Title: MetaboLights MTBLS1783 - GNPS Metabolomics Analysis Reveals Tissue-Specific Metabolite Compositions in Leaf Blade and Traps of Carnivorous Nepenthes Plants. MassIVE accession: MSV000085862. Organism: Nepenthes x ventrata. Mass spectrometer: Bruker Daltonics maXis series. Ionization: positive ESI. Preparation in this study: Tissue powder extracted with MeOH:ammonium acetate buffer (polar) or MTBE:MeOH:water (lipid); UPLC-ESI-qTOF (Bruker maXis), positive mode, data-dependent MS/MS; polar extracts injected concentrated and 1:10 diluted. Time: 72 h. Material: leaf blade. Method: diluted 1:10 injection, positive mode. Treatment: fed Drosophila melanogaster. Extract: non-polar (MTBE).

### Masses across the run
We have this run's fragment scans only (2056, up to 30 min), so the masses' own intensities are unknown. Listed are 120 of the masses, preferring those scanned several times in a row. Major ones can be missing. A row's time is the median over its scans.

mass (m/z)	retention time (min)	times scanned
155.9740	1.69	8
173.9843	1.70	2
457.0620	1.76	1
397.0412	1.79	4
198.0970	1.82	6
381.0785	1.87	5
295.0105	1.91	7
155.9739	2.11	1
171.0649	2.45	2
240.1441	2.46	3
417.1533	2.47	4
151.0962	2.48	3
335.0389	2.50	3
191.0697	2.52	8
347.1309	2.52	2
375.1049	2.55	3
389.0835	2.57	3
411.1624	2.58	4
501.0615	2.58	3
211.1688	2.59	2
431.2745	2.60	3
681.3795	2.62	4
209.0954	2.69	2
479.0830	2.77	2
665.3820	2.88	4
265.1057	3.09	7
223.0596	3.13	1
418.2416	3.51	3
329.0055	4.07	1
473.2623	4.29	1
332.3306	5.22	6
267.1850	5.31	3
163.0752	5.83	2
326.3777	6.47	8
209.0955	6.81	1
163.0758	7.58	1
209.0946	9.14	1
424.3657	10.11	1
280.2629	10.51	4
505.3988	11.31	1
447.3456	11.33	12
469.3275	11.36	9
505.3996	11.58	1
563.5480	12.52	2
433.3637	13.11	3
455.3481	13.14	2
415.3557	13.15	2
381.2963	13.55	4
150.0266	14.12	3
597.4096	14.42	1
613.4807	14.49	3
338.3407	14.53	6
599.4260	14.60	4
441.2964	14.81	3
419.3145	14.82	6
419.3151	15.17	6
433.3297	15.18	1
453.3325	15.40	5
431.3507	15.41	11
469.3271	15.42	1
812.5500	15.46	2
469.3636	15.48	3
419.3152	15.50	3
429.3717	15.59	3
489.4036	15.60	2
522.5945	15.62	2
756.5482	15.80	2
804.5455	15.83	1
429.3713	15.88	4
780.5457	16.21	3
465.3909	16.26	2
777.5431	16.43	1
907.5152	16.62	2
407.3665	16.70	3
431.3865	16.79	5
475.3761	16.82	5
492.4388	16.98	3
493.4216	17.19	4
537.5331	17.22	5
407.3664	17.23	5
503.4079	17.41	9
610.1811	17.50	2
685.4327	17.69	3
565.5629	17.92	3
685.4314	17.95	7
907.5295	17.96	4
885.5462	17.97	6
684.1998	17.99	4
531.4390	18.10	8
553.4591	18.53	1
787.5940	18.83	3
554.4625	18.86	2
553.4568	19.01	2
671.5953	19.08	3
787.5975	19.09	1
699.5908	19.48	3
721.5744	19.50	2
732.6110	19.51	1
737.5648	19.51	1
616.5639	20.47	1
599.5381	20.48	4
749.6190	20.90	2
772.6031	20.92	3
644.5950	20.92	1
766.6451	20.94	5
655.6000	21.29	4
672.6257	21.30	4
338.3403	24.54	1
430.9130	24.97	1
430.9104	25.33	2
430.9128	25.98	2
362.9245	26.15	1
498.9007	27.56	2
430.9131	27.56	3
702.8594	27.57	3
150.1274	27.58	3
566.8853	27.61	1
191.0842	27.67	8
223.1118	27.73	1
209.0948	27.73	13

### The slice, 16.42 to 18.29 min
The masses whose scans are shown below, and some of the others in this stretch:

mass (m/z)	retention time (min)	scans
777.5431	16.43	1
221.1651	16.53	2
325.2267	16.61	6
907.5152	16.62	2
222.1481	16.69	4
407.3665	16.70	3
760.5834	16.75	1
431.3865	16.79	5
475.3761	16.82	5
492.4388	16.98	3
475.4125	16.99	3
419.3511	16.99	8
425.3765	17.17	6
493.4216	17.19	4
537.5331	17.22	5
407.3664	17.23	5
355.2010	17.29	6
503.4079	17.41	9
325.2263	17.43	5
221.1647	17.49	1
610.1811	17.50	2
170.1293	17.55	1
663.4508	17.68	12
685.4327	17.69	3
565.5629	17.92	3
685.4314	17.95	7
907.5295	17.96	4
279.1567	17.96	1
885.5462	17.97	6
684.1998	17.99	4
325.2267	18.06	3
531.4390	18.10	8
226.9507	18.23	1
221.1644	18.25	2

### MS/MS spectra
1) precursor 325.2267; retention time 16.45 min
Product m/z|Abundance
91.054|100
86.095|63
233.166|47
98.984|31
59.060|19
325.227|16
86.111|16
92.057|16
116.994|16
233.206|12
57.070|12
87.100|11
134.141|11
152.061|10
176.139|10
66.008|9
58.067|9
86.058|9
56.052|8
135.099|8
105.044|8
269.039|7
Ion formula C21H29N2O+; adduct and structure open. This scan alone may not settle the call. (p = 0.95).
Peak formulas, by exact mass: 325.227 precursor; 152.061 C12H8+•; 105.044 C6H5N2+; 91.054 C7H7+; 86.095 C5H12N+; 59.060 C2H7N2+; 57.070 C4H9+

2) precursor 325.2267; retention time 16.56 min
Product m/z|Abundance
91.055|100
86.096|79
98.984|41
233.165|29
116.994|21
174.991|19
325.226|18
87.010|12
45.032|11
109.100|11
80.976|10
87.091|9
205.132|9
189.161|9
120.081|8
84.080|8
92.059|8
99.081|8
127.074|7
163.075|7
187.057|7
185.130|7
[M]+ of C21H29N2O, probably Denatonium, CC[N+](CC)(CC(=O)Nc1c(C)cccc1C)Cc1ccccc1. (p = 0.86). Class: Carboxylic acids and derivatives.
Candidates for C21H29N2O [M]+, with the chance of each: Denatonium, CC[N+](CC)(CC(=O)Nc1c(C)cccc1C)Cc1ccccc1: 86%; something else: 14%
Peak formulas, by exact mass: 325.226 precursor; 233.165 C14H21N2O+ (loss of C7H8); 120.081 C8H10N+ (piece *Nc1c(C)cccc1C); 99.081 C6H11O+; 91.055 C7H7+ benzyl/tropylium; 87.091 C4H11N2+; 86.096 C5H12N+; 84.080 C5H10N+

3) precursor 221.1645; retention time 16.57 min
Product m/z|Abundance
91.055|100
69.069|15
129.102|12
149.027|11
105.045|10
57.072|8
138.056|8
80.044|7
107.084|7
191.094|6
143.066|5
Best ion formula, uncertain: C13H21N2O+. This scan alone may not settle the call.

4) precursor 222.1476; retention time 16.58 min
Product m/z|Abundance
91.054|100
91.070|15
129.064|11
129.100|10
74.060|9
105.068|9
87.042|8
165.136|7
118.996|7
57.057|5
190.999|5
Best ion formula, uncertain: C13H20NO2+. (p = 0.69).
Peak formulas, by exact mass: 91.054 C7H7+; 74.060 C3H8NO+

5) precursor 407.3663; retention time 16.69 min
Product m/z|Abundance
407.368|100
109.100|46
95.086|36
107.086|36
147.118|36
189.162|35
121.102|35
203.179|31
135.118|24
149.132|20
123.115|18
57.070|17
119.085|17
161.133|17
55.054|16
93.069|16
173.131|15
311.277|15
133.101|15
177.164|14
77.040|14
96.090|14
Ion formula C30H47+; adduct and structure open. (p = 0.97).
Peak formulas, by exact mass: 407.368 precursor; 203.179 C15H23+; 177.164 C13H21+; 149.132 C11H17+; 147.118 C11H15+; 133.101 C10H13+; 119.085 C9H11+; 109.100 C8H13+; 107.086 C8H11+; 95.086 C7H11+; 93.069 C7H9+; 57.070 C4H9+; 55.054 C4H7+

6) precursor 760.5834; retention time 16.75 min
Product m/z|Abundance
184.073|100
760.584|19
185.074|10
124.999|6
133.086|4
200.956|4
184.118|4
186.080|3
phosphatidylcholine; PC 34:1; C42H82NO8P; [M+H]+.
Peak formulas, by exact mass: 760.584 precursor; 184.073 C5H15NO4P+

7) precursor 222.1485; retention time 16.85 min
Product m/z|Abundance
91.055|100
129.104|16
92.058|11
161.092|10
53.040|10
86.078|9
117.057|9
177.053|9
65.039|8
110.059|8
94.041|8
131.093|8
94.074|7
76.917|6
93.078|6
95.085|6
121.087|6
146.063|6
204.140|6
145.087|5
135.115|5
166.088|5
Ion formula C13H20NO2+; adduct and structure open. (p = 0.96).
Peak formulas, by exact mass: 95.085 C7H11+; 91.055 C7H7+; 65.039 C5H5+

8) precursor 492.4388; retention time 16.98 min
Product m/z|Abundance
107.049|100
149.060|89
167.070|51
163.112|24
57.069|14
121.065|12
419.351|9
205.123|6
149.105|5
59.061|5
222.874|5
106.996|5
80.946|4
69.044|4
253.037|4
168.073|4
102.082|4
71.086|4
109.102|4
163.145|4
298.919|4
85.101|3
Tentatively octadecyl 3-(3-tert-butyl-4-hydroxyphenyl)propanoate, CCCCCCCCCCCCCCCCCCOC(=O)CCc1ccc(O)c(C(C)(C)C)c1 or a related isomer (C31H54O3, [M+NH4]+). (p = 0.68).
Peak formulas, by exact mass: 419.351 C27H47O3+ (loss of C4H11N); 205.123 C13H17O2+; 167.070 C9H11O3+; 163.112 C11H15O+; 149.060 C9H9O2+; 121.065 C8H9O+; 107.049 C7H7O+; 57.069 C4H9+

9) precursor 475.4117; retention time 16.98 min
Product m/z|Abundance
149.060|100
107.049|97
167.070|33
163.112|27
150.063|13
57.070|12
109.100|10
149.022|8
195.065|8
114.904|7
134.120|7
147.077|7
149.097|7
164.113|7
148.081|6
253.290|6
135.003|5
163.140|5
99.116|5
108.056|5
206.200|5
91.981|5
Tentatively octadecyl 3-(3-tert-butyl-4-hydroxyphenyl)propanoate, CCCCCCCCCCCCCCCCCCOC(=O)CCc1ccc(O)c(C(C)(C)C)c1 or a related isomer (C31H54O3, [M+H]+). (p = 0.52).
Candidates for C31H54O3 [M+H]+, with the chance of each: octadecyl 3-(3-tert-butyl-4-hydroxyphenyl)propanoate, CCCCCCCCCCCCCCCCCCOC(=O)CCc1ccc(O)c(C(C)(C)C)c1: 39%; tetradecyl 3-(3,5-ditert-butyl-4-hydroxyphenyl)propanoate, CCCCCCCCCCCCCCOC(=O)CCc1cc(C(C)(C)C)c(O)c(C(C)(C)C)c1: 4%; something else: 57%
Peak formulas, by exact mass: 167.070 C9H11O3+; 163.112 C11H15O+; 149.060 C9H9O2+; 109.100 C8H13+; 107.049 C7H7O+; 99.116 C7H15+; 57.070 C4H9+

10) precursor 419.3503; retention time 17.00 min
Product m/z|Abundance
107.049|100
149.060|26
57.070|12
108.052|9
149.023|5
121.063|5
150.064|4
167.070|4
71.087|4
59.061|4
Likely formula C27H46O3 ([M+H]+, ion C27H47O3+). (p = 0.97). Class: Fatty Acyls.
Candidates for C27H46O3 [M+H]+, with the chance of each: octadecyl 3-(4-hydroxyphenyl)propanoate, CCCCCCCCCCCCCCCCCCOC(=O)CCc1ccc(O)cc1: 29%; something else: 71%
Peak formulas, by exact mass: 149.060 C9H9O2+; 107.049 C7H7O+; 57.070 C4H9+

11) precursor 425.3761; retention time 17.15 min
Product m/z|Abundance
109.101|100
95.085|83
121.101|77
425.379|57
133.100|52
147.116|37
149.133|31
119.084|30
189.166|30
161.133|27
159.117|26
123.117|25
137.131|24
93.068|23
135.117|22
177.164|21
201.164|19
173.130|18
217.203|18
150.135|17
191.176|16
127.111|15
Ion formula C30H49O+; adduct and structure open. (p = 1.00).
Peak formulas, by exact mass: 425.379 precursor; 177.164 C13H21+; 161.133 C12H17+; 159.117 C12H15+; 149.133 C11H17+; 147.116 C11H15+; 135.117 C10H15+; 127.111 C8H15O+; 123.117 C9H15+; 121.101 C9H13+; 109.101 C8H13+; 95.085 C7H11+

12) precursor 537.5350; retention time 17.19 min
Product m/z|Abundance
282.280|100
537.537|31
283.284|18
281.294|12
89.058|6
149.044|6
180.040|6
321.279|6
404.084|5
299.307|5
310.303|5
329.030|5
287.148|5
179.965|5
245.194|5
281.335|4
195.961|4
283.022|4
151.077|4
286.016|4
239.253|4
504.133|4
Likely formula C34H68N2O2 ([M+H]+, ion C34H69N2O2+). (p = 0.80).
Candidates for C34H68N2O2 [M+H]+, with the chance of each: N-[2-(hexadecanoylamino)ethyl]hexadecanamide, CCCCCCCCCCCCCCCC(=O)NCCNC(=O)CCCCCCCCCCCCCCC: 38%; 2-hexyl-N-[2-(2-hexyldecanoylamino)ethyl]decanamide, CCCCCCCCC(CCCCCC)C(=O)NCCNC(=O)C(CCCCCC)CCCCCCCC: 5%; something else: 57%
Peak formulas, by exact mass: 537.537 precursor; 282.280 C18H36NO+; 281.294 C18H37N2+

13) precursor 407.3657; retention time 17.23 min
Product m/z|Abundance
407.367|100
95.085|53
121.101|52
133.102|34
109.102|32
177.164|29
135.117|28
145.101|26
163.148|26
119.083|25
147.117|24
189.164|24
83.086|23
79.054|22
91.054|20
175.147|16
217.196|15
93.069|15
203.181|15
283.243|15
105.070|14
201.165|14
Best ion formula, uncertain: C30H47+. (p = 0.69).
Candidates, with the chance of each: Lupenone, C=C(C)C1CCC2(C)CCC3(C)C(CCC4C5(C)CCC(=O)C(C)(C)C5CCC43C)C12 as [M+H-H2O]+: 10%; Betulin, C=C(C)C1CCC2(CO)CCC3(C)C(CCC4C5(C)CCC(O)C(C)(C)C5CCC43C)C12 as [M+H-2H2O]+: 4%; something else: 86%
Peak formulas, by exact mass: 407.367 precursor; 189.164 C14H21+; 177.164 C13H21+; 175.147 C13H19+; 163.148 C12H19+; 147.117 C11H15+; 145.101 C11H13+; 135.117 C10H15+; 121.101 C9H13+; 109.102 C8H13+; 105.070 C8H9+; 95.085 C7H11+; 93.069 C7H9+; 91.054 C7H7+; 83.086 C6H11+; 79.054 C6H7+

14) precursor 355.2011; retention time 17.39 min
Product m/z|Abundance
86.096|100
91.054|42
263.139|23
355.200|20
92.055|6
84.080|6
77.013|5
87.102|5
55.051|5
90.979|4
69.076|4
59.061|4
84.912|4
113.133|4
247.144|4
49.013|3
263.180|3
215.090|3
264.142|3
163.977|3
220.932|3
Ion formula C21H27N2O3+; adduct and structure open. This scan alone may not settle the call. (p = 0.90).
Peak formulas, by exact mass: 355.200 precursor; 263.139 C14H19N2O3+ (loss of C7H8); 91.054 C7H7+; 86.096 C5H12N+; 84.080 C5H10N+; 77.013 C4HN2+

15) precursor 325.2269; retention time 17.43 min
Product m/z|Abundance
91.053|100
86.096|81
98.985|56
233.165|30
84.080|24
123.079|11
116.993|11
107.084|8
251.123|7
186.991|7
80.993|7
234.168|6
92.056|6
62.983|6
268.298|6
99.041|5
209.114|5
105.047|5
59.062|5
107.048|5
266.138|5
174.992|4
Ion formula C21H29N2O+; adduct and structure open. This scan alone may not settle the call. (p = 0.97).
Peak formulas, by exact mass: 233.165 C14H21N2O+ (loss of C7H8); 107.084 C8H11+; 91.053 C7H7+; 86.096 C5H12N+; 84.080 C5H10N+

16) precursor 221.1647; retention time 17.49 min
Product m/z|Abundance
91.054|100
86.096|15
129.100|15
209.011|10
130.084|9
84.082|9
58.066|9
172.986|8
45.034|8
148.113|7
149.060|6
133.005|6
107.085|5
Best ion formula, uncertain: C13H21N2O+. This scan alone may not settle the call. (p = 0.87).
Peak formulas, by exact mass: 107.085 C8H11+; 91.054 C7H7+; 86.096 C5H12N+; 45.034 C2H5O+

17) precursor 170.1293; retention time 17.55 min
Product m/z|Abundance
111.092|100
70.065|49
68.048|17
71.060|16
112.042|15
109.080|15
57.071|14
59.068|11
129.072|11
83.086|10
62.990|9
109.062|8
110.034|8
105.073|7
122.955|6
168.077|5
Best ion formula, uncertain: C8H16N3O+. This scan alone may not settle the call. (p = 0.71).
Candidates for C8H15N3O [M+H]+, with the chance of each: 1-(3-amino-3,8-diazabicyclo[3.2.1]octan-8-yl)ethanone, CC(=O)N1C2CCC1CN(N)C2: 13%; N-[(1-methylpiperidin-4-ylidene)amino]acetamide, CC(=O)NN=C1CCN(C)CC1: 3%; something else: 84%
Peak formulas, by exact mass: 111.092 C6H11N2+ (loss of C2H5NO); 83.086 C6H11+ (loss of C2H5N3O); 71.060 C3H7N2+ (loss of C5H9NO); 70.065 C4H8N+; 57.071 C4H9+

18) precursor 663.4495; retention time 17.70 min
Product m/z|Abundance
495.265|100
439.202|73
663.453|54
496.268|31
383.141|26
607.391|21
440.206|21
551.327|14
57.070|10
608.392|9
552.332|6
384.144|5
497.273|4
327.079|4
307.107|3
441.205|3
[M+H]+ of Tris(2,4-di-tert-butylphenyl)phosphate (C42H63O4P); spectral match. CC(C)(C)c1ccc(OP(=O)(Oc2ccc(C(C)(C)C)cc2C(C)(C)C)Oc2ccc(C(C)(C)C)cc2C(C)(C)C)c(C(C)(C)C)c1.
Peak formulas, by exact mass: 663.453 precursor; 607.391 C38H56O4P+ (loss of C4H8); 551.327 C34H48O4P+; 495.265 C30H40O4P+; 439.202 C26H32O4P+; 383.141 C22H24O4P+

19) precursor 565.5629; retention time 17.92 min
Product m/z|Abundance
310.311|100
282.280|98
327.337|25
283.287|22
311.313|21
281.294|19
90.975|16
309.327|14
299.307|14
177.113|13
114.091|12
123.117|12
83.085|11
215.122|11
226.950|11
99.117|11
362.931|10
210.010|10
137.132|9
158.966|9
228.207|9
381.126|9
Low-mass fragments fit 137.132 C10H17+, 123.117 C9H15+, 99.117 C7H15+, 83.085 C6H11+. Candidate ion formulas, none certain: C36H73N2O2+, score 0.16.

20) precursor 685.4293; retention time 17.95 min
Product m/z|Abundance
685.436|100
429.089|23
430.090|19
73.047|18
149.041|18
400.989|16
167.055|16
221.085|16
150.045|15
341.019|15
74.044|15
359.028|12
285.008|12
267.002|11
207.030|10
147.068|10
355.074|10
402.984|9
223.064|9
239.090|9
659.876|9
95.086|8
Best ion formula, uncertain: C42H63NaO4P+. Another ion of the same compound would help confirm this.

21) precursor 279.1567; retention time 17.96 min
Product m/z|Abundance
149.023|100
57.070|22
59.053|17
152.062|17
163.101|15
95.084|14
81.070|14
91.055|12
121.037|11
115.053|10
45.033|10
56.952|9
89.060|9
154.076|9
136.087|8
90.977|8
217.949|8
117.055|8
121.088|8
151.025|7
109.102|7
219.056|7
Likely formula C16H22O4 ([M+H]+, ion C16H23O4+). This scan alone may not settle the call. (p = 0.72).
Candidates for C16H22O4 [M+H]+, with the chance of each: Dibutyl phthalate, CCCCOC(=O)c1ccccc1C(=O)OCCCC: 21%; Octyl hydrogen phthalate, CCCCCCCCOC(=O)c1ccccc1C(=O)O: 3%; something else: 76%
Peak formulas, by exact mass: 152.062 C12H8+•; 149.023 C8H5O3+; 117.055 C5H9O3+; 109.102 C8H13+; 81.070 C6H9+; 57.070 C4H9+; 45.033 C2H5O+

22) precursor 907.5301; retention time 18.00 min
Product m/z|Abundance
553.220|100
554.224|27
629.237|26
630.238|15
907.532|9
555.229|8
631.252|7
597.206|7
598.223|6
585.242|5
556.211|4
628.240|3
Best ion formula, uncertain: C55H72N4NaO6+. (p = 0.51).
Candidates for C55H72N4O6 [M+Na]+, with the chance of each: Pheophytin-b, C=Cc1c(C)c2cc3nc(c4c5[nH]c(cc6nc(cc1[nH]2)C(C=O)=C6CC)c(C)c5C(=O)C4C(=O)OC)C(CCC(=O)OCC=C(C)CCCC(C)CCCC(C)CCCC(C)C)C3C: 12%; something else: 88%
Peak formulas, by exact mass: 907.532 precursor; 598.223 C38H32NO6+

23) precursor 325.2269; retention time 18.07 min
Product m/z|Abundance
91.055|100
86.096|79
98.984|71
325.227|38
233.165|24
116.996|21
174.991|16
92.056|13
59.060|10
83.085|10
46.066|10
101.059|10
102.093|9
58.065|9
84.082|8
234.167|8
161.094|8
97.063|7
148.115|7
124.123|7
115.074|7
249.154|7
[M]+ of C21H29N2O, probably Denatonium, CC[N+](CC)(CC(=O)Nc1c(C)cccc1C)Cc1ccccc1. (p = 0.86).
Candidates for C21H29N2O [M]+, with the chance of each: Denatonium, CC[N+](CC)(CC(=O)Nc1c(C)cccc1C)Cc1ccccc1: 86%; something else: 14%
Peak formulas, by exact mass: 325.227 precursor; 233.165 C14H21N2O+ (loss of C7H8); 91.055 C7H7+ benzyl/tropylium; 86.096 C5H12N+; 83.085 C6H11+; 59.060 C2H7N2+; 58.065 C3H8N+; 46.066 C2H8N+

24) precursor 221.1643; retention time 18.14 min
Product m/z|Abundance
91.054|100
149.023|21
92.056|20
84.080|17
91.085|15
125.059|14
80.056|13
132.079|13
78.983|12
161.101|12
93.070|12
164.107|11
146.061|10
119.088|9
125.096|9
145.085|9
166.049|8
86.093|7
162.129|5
Likely formula C13H20N2O ([M+H]+, ion C13H21N2O+). (p = 0.81).
Peak formulas, by exact mass: 164.107 C10H14NO+ (loss of C3H7N); 125.096 C8H13O+ (loss of C5H8N2); 93.070 C7H9+; 91.085 C3H11N2O+; 91.054 C7H7+; 84.080 C5H10N+

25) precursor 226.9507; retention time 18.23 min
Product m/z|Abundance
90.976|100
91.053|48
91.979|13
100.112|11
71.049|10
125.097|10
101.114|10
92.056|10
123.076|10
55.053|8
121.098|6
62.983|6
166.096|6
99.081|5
No annotation.

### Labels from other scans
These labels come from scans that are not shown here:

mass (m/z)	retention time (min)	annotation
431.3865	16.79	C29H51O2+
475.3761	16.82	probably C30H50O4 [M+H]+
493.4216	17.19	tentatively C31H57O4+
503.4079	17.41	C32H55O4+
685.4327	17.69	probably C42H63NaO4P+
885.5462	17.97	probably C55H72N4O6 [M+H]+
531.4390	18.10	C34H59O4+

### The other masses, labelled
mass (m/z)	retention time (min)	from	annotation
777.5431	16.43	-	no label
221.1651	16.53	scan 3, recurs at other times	tentatively C13H21N2O+ (perhaps background, or a peak's tail)
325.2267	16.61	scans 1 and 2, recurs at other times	likely Denatonium, C21H29N2O [M]+, usually a lab contaminant (perhaps background, or a peak's tail)
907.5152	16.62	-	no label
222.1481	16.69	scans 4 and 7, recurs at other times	tentatively C13H20NO2+ (perhaps background, or a peak's tail)
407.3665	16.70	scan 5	C30H47+
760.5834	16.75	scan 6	PC 34:1, C42H82NO8P [M+H]+
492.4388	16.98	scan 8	tentatively octadecyl 3-(3-tert-butyl-4-hydroxyphenyl)propanoate or an isomer, C31H54O3 [M+NH4]+, usually a lab contaminant
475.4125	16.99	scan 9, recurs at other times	tentatively octadecyl 3-(3-tert-butyl-4-hydroxyphenyl)propanoate or an isomer, C31H54O3 [M+H]+, usually a lab contaminant (perhaps background, or a peak's tail)
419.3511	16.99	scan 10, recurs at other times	probably C27H46O3 [M+H]+ (perhaps background, or a peak's tail)
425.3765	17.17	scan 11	C30H49O+
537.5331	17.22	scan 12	probably C34H68N2O2 [M+H]+
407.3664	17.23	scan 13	tentatively C30H47+
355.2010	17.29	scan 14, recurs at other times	probably C21H27N2O3+ (perhaps background, or a peak's tail)
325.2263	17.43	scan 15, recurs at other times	probably C21H29N2O+ (perhaps background, or a peak's tail)
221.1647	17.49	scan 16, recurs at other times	tentatively C13H21N2O+ (perhaps background, or a peak's tail)
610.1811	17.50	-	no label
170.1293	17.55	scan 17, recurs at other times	tentatively C8H16N3O+ (perhaps background, or a peak's tail)
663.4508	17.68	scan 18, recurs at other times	putatively Tris(2,4-di-tert-butylphenyl)phosphate, C42H63O4P [M+H]+, usually a lab contaminant (perhaps background, or a peak's tail)
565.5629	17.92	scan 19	no label
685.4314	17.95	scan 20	tentatively C42H63NaO4P+
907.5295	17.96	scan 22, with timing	probably [M+Na]+ of the molecule that gives 885.5462 (C55H72N4O6)
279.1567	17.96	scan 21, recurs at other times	probably C16H22O4 [M+H]+ (perhaps background, or a peak's tail)
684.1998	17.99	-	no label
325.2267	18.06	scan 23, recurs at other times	likely Denatonium, C21H29N2O [M]+, usually a lab contaminant (perhaps background, or a peak's tail)
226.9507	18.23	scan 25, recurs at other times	no label (perhaps background, or a peak's tail)
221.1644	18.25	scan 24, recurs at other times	probably C13H20N2O [M+H]+ (perhaps background, or a peak's tail)

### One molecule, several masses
- At 17.97 min, 2 masses probably come from one molecule, C55H72N4O6: 885.5462 [M+H]+ and 907.5295 [M+Na]+.